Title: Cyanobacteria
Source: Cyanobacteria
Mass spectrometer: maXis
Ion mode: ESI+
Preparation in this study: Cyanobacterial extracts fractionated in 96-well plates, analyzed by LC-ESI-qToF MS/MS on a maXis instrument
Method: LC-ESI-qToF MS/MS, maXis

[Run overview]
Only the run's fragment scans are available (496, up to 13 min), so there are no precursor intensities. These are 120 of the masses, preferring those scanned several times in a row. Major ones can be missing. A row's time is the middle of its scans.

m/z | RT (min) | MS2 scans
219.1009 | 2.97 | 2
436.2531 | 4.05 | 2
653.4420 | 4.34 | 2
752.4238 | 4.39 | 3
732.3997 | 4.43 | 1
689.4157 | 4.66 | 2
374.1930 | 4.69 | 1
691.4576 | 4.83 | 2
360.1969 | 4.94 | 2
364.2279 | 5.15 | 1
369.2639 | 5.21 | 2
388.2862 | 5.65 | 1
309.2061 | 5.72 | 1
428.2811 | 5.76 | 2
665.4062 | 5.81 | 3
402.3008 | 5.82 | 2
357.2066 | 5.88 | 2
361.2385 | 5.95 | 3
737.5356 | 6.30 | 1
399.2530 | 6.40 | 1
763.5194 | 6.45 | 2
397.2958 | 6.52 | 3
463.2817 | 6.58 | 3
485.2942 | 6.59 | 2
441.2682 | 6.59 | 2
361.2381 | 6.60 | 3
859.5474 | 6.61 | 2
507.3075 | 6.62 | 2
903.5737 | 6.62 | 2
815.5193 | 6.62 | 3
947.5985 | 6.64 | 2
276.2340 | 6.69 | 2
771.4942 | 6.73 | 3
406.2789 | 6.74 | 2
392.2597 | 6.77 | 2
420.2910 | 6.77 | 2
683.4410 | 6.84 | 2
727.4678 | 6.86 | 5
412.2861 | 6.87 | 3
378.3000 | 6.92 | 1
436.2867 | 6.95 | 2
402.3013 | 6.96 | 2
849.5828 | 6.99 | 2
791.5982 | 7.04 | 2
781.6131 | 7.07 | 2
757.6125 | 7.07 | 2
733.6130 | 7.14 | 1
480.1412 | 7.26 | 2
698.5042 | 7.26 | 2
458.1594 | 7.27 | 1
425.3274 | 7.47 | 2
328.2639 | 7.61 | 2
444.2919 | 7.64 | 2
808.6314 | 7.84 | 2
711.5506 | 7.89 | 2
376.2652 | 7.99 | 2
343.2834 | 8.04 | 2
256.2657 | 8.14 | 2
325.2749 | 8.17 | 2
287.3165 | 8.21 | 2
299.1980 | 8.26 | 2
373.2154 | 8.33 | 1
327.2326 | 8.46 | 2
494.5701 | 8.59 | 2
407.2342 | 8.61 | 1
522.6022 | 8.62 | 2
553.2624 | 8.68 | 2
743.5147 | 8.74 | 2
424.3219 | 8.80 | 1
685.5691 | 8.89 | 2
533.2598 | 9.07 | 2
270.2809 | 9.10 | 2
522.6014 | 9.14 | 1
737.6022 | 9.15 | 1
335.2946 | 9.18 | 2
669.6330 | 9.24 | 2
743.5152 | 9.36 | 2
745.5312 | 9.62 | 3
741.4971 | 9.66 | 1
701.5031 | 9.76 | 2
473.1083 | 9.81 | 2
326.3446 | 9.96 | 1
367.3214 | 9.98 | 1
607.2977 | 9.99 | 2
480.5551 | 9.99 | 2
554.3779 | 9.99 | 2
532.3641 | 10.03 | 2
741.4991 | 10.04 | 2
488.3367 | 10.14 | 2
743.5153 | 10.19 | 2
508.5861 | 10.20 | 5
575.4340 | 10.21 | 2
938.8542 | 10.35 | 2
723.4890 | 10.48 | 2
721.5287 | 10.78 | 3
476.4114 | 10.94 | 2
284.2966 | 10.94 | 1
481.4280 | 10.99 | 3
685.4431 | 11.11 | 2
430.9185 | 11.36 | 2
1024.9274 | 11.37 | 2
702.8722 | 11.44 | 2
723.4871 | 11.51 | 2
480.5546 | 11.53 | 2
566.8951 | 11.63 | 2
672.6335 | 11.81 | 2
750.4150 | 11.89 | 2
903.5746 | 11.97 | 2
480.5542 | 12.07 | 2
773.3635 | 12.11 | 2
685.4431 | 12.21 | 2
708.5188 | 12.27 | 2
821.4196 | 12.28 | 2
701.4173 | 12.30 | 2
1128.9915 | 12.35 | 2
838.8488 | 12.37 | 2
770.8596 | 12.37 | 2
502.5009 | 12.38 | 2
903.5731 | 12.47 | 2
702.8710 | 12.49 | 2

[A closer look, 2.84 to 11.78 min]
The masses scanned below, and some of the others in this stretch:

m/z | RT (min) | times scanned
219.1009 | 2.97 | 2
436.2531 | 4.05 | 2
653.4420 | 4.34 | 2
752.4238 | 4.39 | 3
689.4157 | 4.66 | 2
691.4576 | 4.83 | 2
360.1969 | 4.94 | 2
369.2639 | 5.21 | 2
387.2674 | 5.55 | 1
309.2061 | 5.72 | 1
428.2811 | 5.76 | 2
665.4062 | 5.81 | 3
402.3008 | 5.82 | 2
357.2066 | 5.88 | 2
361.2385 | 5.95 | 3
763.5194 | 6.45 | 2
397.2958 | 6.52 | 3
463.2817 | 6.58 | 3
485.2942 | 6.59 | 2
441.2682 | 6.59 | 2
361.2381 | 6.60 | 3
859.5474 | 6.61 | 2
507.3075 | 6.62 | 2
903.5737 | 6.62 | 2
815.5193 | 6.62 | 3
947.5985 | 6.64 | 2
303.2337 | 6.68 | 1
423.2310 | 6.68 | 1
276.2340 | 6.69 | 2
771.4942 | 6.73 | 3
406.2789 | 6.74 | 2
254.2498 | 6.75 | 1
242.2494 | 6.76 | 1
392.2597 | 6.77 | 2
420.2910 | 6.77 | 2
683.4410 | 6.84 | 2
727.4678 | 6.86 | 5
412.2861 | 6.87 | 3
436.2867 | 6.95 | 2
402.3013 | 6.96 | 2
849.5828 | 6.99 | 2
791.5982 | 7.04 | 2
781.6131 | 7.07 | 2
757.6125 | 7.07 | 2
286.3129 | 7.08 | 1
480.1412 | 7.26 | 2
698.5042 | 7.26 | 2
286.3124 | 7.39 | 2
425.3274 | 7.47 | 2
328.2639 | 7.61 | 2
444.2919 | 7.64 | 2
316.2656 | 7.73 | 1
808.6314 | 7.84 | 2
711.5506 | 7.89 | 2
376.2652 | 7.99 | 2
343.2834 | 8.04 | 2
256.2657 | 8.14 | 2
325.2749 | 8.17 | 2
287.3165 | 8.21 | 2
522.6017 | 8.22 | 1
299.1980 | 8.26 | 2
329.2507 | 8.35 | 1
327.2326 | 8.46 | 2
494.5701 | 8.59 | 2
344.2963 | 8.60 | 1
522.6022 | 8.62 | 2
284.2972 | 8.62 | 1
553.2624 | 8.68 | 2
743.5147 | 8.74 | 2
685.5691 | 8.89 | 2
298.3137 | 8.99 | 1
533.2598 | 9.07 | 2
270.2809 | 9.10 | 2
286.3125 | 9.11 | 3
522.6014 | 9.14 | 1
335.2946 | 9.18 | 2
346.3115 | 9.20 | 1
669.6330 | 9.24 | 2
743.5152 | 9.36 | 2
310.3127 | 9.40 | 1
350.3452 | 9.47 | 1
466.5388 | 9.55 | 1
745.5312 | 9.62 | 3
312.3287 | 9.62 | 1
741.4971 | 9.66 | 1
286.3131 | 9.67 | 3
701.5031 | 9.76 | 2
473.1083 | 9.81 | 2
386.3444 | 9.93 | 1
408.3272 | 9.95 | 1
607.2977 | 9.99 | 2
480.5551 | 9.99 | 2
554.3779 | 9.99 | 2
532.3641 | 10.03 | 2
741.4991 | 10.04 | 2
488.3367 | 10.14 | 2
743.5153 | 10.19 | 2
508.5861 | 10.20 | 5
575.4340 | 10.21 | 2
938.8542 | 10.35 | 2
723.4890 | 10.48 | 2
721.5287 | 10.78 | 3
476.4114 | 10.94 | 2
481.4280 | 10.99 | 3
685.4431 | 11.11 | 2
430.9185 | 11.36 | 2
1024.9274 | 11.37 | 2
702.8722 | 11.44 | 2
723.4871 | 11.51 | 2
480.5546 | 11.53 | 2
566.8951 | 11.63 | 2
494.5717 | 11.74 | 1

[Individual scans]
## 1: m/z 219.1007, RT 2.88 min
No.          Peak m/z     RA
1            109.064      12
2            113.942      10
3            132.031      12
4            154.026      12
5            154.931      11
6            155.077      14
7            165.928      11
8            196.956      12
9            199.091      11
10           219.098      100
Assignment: Best ion formula, uncertain: C11H16NaO3+. Another ion of the same compound would help confirm this.

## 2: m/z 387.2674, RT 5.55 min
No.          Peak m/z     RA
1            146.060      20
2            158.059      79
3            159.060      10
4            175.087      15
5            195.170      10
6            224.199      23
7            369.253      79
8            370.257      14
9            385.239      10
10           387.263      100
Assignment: Best ion formula, uncertain: C23H35N2O3+. (p = 0.76).
Peaks:
- 146.060 C9H8NO+
- 158.059 C10H8NO+
- 175.087 C10H11N2O+
- 224.199 C14H26NO+ (loss of C9H9NO2)
- 369.253 C23H33N2O2+ (loss of H2O)
- 387.263 precursor

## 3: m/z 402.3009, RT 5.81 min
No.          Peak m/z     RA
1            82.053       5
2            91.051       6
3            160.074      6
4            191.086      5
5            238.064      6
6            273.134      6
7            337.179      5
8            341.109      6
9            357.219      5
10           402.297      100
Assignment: Best ion formula, uncertain: C23H41NNaO3+. Another ion of the same compound would help confirm this.

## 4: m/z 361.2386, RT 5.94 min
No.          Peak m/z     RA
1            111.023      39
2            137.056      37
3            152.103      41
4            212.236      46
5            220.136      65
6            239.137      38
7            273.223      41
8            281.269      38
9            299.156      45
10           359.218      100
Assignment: Best ion formula, uncertain: C22H33O4+.

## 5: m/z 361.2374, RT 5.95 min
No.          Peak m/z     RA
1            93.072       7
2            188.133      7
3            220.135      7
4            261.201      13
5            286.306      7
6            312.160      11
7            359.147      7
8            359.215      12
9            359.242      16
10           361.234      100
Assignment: Best ion formula, uncertain: C22H33O4+. This scan alone may not settle the call.

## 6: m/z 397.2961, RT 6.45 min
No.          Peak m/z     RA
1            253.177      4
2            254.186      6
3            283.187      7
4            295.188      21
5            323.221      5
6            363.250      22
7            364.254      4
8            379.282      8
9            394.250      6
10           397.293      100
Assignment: Ion C23H41O5+, likely [M+H]+ of C23H40O5; structure open. This scan alone may not settle the call. (p = 0.88).
Peaks:
- 253.177 C15H25O3+ (loss of C8H16O2)
- 295.188 C17H27O4+ (loss of C6H14O)
- 323.221 C19H31O4+ (loss of C4H10O)
- 363.250 C22H35O4+
- 379.282 C23H39O4+ (loss of H2O)
- 397.293 precursor
Chance of each structure for C23H40O5 [M+H]+:
- CCCCCCC(C)(C)c1ccc(OCCOCCOCCOCCO)cc1 (31%)
- CCCC(C)(CC(C)C)c1ccc(OCCOCCOCCOCCO)cc1 (4%)
- CCC(C)CCC(CC)c1ccc(OCCOCCOCCOCCO)cc1 (3%)
- none of these (62%)

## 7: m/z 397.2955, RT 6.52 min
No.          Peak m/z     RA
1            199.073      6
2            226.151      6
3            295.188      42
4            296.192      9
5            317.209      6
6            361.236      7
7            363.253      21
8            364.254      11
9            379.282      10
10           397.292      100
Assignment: Ion C23H41O5+, likely [M+H]+ of C23H40O5; structure open. This scan alone may not settle the call. (p = 0.86).
Peaks:
- 295.188 C17H27O4+ (loss of C6H14O)
- 317.209 C20H29O3+
- 363.253 C22H35O4+
- 379.282 C23H39O4+ (loss of H2O)
- 397.292 precursor
Chance of each structure for C23H40O5 [M+H]+:
- CCCCCCC(C)(C)c1ccc(OCCOCCOCCOCCO)cc1 (31%)
- CCCC(C)(CC(C)C)c1ccc(OCCOCCOCCOCCO)cc1 (4%)
- CCC(C)CCC(CC)c1ccc(OCCOCCOCCOCCO)cc1 (3%)
- none of these (62%)

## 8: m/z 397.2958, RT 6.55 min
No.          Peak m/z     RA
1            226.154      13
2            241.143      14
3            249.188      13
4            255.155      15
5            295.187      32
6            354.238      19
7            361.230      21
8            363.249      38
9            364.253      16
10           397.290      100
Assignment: Best ion formula, uncertain: C23H41O5+. This scan alone may not settle the call.

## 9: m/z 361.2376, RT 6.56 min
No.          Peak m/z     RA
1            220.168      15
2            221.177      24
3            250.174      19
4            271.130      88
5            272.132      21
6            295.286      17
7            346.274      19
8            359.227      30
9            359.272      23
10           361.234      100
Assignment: Best ion formula, uncertain: C22H33O4+. Some main peaks are unassigned, so the spectrum may be mixed.

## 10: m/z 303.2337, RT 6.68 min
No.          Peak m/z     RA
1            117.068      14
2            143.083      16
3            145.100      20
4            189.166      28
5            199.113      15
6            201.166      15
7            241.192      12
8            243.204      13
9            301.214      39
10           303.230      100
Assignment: Best ion formula, uncertain: C20H31O2+.

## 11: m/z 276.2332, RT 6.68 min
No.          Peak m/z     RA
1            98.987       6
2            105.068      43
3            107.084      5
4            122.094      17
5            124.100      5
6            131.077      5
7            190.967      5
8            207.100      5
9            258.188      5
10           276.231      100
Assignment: Best ion formula, uncertain: C18H30NO+.

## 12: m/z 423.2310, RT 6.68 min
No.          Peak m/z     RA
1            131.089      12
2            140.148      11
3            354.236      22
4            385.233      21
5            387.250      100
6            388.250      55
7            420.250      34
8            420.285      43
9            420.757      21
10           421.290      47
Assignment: Best ion formula, uncertain: C22H37ClNaO4+. This scan alone may not settle the call. Some main peaks are unassigned, so the spectrum may be mixed.

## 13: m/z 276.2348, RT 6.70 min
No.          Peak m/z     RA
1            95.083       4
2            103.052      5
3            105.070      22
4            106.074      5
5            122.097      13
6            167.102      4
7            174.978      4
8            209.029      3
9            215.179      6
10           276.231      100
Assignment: Tentatively phenylethylamide 275, CCCCCCCCCC(=O)NCCc1ccccc1 or a related isomer (C18H29NO, [M+H]+).

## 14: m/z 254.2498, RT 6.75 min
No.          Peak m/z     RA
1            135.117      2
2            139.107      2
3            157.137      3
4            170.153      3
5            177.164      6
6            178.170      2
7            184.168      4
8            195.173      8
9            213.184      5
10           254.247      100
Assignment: Best ion formula, uncertain: C16H32NO+. This scan alone may not settle the call.

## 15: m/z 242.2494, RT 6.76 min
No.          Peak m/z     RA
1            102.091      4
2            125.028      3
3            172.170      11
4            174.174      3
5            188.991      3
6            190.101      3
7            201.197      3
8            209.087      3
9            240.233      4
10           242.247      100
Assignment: Tentatively N-pentyldecanamide, CCCCCCCCCC(=O)NCCCCC or a related isomer (C15H31NO, [M+H]+).

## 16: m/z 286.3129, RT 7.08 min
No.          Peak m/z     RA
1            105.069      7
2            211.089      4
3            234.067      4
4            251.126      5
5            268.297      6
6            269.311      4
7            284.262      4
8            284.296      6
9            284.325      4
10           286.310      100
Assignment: Ion formula C18H40NO+; adduct and structure open. This scan alone may not settle the call.

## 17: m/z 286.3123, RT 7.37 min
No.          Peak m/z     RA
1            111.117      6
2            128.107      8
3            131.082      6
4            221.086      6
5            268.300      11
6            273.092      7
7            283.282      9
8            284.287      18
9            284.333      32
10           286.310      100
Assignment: Best ion formula, uncertain: C18H40NO+. This scan alone may not settle the call.

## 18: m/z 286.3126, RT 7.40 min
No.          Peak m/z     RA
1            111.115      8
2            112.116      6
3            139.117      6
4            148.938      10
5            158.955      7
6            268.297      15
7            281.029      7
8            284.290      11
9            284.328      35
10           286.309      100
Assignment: Best ion formula, uncertain: C18H40NO+. This scan alone may not settle the call.

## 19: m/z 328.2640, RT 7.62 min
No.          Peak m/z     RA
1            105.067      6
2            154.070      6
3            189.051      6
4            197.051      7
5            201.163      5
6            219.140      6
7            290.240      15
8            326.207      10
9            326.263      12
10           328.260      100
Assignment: Best ion formula, uncertain: C22H34NO+. Another ion of the same compound would help confirm this.

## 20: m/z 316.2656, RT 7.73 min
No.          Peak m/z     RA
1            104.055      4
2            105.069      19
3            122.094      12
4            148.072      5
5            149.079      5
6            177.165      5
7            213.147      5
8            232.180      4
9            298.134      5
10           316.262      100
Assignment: Best ion formula, uncertain: C21H34NO+. This scan alone may not settle the call.

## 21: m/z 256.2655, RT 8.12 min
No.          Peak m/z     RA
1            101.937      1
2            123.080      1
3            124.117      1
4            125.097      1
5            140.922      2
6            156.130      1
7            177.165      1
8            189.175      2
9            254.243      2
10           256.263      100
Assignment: Best ion formula, uncertain: C16H34NO+. May be an in-source fragment.

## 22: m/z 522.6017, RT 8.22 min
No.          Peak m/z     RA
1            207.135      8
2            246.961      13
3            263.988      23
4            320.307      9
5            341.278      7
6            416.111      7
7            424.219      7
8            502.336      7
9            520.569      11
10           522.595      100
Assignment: Best ion formula, uncertain: C36H76N+. This scan alone may not settle the call.

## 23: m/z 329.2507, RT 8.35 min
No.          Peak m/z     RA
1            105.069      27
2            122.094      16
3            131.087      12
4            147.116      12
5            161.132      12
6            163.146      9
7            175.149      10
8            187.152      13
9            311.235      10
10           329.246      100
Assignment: Best ion formula, uncertain: C22H33O2+.

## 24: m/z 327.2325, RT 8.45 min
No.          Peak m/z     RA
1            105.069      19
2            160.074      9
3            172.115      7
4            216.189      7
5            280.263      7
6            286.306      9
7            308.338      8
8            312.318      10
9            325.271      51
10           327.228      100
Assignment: Best ion formula, uncertain: C20H32NaO2+. Another ion of the same compound would help confirm this.

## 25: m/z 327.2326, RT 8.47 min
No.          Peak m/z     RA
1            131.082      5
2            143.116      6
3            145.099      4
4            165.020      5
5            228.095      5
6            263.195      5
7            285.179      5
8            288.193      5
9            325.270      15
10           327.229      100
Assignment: Best ion formula, uncertain: C20H32NaO2+. Another ion of the same compound would help confirm this.

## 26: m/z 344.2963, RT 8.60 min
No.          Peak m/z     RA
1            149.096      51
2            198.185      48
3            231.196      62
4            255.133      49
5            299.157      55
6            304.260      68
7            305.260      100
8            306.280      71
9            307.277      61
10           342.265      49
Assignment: Best ion formula, uncertain: C23H38NO+. This scan alone may not settle the call.

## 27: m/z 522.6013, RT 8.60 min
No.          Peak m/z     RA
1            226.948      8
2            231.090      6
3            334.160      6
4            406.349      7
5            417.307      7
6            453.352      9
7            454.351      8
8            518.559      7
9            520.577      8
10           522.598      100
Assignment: Best ion formula, uncertain: C36H76N+. This scan alone may not settle the call.

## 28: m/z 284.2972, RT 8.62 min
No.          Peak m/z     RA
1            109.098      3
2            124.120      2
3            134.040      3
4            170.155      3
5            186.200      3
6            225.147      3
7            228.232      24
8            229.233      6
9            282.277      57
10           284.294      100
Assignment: Best ion formula, uncertain: C18H38NO+.

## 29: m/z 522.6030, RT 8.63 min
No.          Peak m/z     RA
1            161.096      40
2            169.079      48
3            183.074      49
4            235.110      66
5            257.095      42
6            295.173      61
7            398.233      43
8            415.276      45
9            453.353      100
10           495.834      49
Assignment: Best ion formula, uncertain: C36H76N+. This scan alone may not settle the call.

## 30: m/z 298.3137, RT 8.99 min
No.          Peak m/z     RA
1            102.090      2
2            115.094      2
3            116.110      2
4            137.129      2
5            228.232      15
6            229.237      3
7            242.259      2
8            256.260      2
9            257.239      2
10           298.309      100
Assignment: Tentatively amylamine-C14:0, CCCCCCCCCCCCCC(=O)NCCCCC or a related isomer (C19H39NO, [M+H]+). (p = 0.53).
Peaks:
- 102.090 C5H12NO+ (loss of C14H28)
- 228.232 C14H30NO+ (loss of C5H10)
- 298.309 precursor
Chance of each structure for C19H39NO [M+H]+:
- amylamine-C14:0, CCCCCCCCCCCCCC(=O)NCCCCC (14%)
- none of these (86%)

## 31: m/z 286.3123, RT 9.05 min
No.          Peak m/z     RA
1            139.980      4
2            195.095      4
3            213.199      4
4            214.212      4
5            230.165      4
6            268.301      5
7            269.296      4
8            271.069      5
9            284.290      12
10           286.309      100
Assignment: Ion formula C18H40NO+; adduct and structure open. This scan alone may not settle the call.

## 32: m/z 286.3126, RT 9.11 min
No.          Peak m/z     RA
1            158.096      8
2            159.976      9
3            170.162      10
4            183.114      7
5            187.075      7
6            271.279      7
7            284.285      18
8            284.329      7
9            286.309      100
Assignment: Best ion formula, uncertain: C18H40NO+. This scan alone may not settle the call.

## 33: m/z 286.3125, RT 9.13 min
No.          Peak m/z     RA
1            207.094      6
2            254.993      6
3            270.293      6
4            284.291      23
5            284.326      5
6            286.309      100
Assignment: Ion formula C18H40NO+; adduct and structure open. This scan alone may not settle the call.

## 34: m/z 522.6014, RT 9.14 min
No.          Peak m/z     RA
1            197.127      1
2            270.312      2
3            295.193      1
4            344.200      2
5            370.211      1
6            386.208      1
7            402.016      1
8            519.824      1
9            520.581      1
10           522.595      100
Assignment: Best ion formula, uncertain: C36H76N+. This scan alone may not settle the call.

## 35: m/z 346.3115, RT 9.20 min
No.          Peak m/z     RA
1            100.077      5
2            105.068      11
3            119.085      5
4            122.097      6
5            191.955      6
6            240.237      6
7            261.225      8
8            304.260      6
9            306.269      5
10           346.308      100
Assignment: Best ion formula, uncertain: C23H40NO+. This scan alone may not settle the call.

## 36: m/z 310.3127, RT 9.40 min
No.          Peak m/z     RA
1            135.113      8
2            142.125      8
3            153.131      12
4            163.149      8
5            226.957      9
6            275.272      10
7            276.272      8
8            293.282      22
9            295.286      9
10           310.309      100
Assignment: Best ion formula, uncertain: C20H40NO+. This scan alone may not settle the call.

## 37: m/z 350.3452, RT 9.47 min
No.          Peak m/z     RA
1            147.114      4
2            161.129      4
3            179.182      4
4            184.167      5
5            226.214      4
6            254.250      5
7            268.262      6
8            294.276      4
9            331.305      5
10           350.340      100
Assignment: A weak lead: FA 18:2 amide of isoamylamine, C23H43NO, [M+H]+.

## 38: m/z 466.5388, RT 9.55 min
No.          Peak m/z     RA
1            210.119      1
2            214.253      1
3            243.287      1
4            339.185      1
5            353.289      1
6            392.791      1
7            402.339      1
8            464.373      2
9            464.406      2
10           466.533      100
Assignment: Best ion formula, uncertain: C32H68N+. This scan alone may not settle the call.

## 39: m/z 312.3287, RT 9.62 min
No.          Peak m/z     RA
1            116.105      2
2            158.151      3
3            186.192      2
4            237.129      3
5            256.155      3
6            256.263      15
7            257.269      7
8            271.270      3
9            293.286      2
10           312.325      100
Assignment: Ion C20H42NO+, likely [M+H]+ of C20H41NO; structure open.

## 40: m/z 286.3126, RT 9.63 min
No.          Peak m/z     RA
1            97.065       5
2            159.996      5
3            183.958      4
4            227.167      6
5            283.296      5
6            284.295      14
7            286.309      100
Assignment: Ion formula C18H40NO+; adduct and structure open. This scan alone may not settle the call.

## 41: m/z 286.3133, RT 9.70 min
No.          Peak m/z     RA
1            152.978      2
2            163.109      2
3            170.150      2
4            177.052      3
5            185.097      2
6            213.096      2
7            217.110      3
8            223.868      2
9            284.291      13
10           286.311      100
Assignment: Ion formula C18H40NO+; adduct and structure open. This scan alone may not settle the call.

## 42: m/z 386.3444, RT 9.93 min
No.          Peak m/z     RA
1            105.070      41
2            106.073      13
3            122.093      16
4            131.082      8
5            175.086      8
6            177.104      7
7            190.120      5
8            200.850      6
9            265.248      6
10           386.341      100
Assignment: A weak lead: FA 18:1 amide of phenethylamine, C26H43NO, [M+H]+.

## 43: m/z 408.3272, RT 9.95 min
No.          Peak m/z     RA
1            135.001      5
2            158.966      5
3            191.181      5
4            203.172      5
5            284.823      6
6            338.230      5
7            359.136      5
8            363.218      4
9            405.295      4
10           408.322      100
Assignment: Appears at about the same time as scan 42, and together they fit one molecule, C26H43NO, as [M+H]+ there and [M+Na]+ here. The ion is then C26H43NNaO+.

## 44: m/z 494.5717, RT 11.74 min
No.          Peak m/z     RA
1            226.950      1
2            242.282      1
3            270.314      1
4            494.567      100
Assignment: Best ion formula, uncertain: C34H72N+. This scan alone may not settle the call. (p = 0.70).
Peaks:
- 242.282 C16H36N+
- 270.314 C18H40N+
- 494.567 precursor

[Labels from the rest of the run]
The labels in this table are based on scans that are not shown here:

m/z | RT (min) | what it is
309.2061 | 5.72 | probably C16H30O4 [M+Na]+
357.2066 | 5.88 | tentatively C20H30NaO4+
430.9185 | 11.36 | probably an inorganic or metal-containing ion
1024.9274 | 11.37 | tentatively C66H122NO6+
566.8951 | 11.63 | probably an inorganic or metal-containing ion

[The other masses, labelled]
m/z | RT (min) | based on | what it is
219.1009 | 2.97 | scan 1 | tentatively C11H16NaO3+
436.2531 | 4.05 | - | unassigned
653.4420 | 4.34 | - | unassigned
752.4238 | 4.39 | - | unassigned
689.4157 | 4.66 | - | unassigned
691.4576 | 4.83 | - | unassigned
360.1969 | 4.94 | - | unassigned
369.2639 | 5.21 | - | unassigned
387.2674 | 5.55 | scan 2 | tentatively C23H35N2O3+
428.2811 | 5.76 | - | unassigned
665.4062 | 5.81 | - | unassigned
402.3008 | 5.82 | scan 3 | tentatively C23H41NNaO3+
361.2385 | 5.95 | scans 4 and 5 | tentatively C22H33O4+
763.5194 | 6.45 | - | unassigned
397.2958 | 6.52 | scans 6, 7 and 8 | probably C23H40O5 [M+H]+
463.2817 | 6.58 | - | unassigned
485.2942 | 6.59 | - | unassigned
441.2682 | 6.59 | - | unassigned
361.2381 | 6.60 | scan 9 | tentatively C22H33O4+ (the spectrum may be mixed)
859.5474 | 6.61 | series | likely a PEG-type polymer or detergent, in a series 44.026 Da apart in neutral mass
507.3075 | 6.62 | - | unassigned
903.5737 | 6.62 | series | likely a PEG-type polymer or detergent, in a series 44.026 Da apart in neutral mass
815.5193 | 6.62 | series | likely a PEG-type polymer or detergent, in a series 44.026 Da apart in neutral mass
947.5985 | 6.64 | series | likely a PEG-type polymer or detergent, in a series 44.026 Da apart in neutral mass
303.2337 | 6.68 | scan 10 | tentatively C20H31O2+
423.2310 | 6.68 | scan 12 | tentatively C22H37ClNaO4+ (the spectrum may be mixed)
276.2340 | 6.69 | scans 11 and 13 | tentatively phenylethylamide 275 or an isomer, C18H29NO [M+H]+
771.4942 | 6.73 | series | likely a PEG-type polymer or detergent, in a series 44.026 Da apart in neutral mass
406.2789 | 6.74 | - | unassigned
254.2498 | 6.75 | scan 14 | tentatively C16H32NO+
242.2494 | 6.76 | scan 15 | tentatively N-pentyldecanamide or an isomer, C15H31NO [M+H]+, usually a lab contaminant
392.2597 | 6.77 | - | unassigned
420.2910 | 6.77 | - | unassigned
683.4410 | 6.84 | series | likely a PEG-type polymer or detergent, in a series 44.026 Da apart in neutral mass
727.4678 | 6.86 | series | likely a PEG-type polymer or detergent, in a series 44.026 Da apart in neutral mass
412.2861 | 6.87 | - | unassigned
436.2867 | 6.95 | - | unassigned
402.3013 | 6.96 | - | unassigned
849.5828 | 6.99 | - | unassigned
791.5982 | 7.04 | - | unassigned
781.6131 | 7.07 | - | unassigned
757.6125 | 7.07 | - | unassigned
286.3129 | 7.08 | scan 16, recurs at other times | probably C18H40NO+ (perhaps background, or a peak's tail)
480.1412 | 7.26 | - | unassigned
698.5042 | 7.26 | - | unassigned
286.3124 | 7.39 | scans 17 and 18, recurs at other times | tentatively C18H40NO+ (perhaps background, or a peak's tail)
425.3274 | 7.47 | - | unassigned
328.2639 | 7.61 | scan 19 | tentatively C22H34NO+
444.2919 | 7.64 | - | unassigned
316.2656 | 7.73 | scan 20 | tentatively C21H34NO+
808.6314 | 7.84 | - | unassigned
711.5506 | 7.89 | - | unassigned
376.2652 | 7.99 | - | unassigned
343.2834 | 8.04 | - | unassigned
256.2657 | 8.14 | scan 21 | tentatively C16H34NO+
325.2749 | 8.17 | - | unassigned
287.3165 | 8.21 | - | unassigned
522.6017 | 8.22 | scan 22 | tentatively C36H76N+
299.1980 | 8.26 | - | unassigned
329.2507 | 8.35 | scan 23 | tentatively C22H33O2+
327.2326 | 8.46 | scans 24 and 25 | tentatively C20H32NaO2+
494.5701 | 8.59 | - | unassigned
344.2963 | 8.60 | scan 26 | tentatively C23H38NO+
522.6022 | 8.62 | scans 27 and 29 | tentatively C36H76N+
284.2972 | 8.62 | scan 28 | tentatively C18H38NO+
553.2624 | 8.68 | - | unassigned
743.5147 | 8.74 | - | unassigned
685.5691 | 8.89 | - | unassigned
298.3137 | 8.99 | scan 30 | tentatively amylamine-C14:0 or an isomer, C19H39NO [M+H]+
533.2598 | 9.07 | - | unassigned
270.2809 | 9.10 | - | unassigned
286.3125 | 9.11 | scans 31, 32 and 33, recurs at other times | probably C18H40NO+ (perhaps background, or a peak's tail)
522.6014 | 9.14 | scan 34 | tentatively C36H76N+
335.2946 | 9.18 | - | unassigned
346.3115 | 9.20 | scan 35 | tentatively C23H40NO+
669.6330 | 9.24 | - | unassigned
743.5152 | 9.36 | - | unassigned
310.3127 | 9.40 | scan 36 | tentatively C20H40NO+
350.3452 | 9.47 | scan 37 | tentatively FA 18:2 amide of isoamylamine, C23H43NO [M+H]+
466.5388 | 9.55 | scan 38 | tentatively C32H68N+
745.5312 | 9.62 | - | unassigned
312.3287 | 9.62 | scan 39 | probably C20H41NO [M+H]+
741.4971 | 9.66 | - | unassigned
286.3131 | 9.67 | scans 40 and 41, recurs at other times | probably C18H40NO+ (perhaps background, or a peak's tail)
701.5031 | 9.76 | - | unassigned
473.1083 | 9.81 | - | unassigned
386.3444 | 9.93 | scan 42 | tentatively FA 18:1 amide of phenethylamine, C26H43NO [M+H]+
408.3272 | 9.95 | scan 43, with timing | probably [M+Na]+ of the molecule that gives 386.3444 (tentatively FA 18:1 amide of phenethylamine)
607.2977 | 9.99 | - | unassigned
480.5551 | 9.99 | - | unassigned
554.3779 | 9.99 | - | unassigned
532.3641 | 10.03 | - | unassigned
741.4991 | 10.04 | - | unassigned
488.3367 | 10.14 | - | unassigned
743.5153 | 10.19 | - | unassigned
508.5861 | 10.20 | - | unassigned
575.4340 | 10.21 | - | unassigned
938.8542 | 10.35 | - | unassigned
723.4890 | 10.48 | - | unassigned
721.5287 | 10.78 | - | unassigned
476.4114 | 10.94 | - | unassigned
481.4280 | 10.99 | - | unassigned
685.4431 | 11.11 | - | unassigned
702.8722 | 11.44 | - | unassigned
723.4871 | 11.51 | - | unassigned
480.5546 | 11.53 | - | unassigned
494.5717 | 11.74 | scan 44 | tentatively C34H72N+

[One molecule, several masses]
- At 9.93 min, 2 masses probably come from one molecule, tentatively FA 18:1 amide of phenethylamine (C26H43NO): 386.3444 [M+H]+ and 408.3272 [M+Na]+.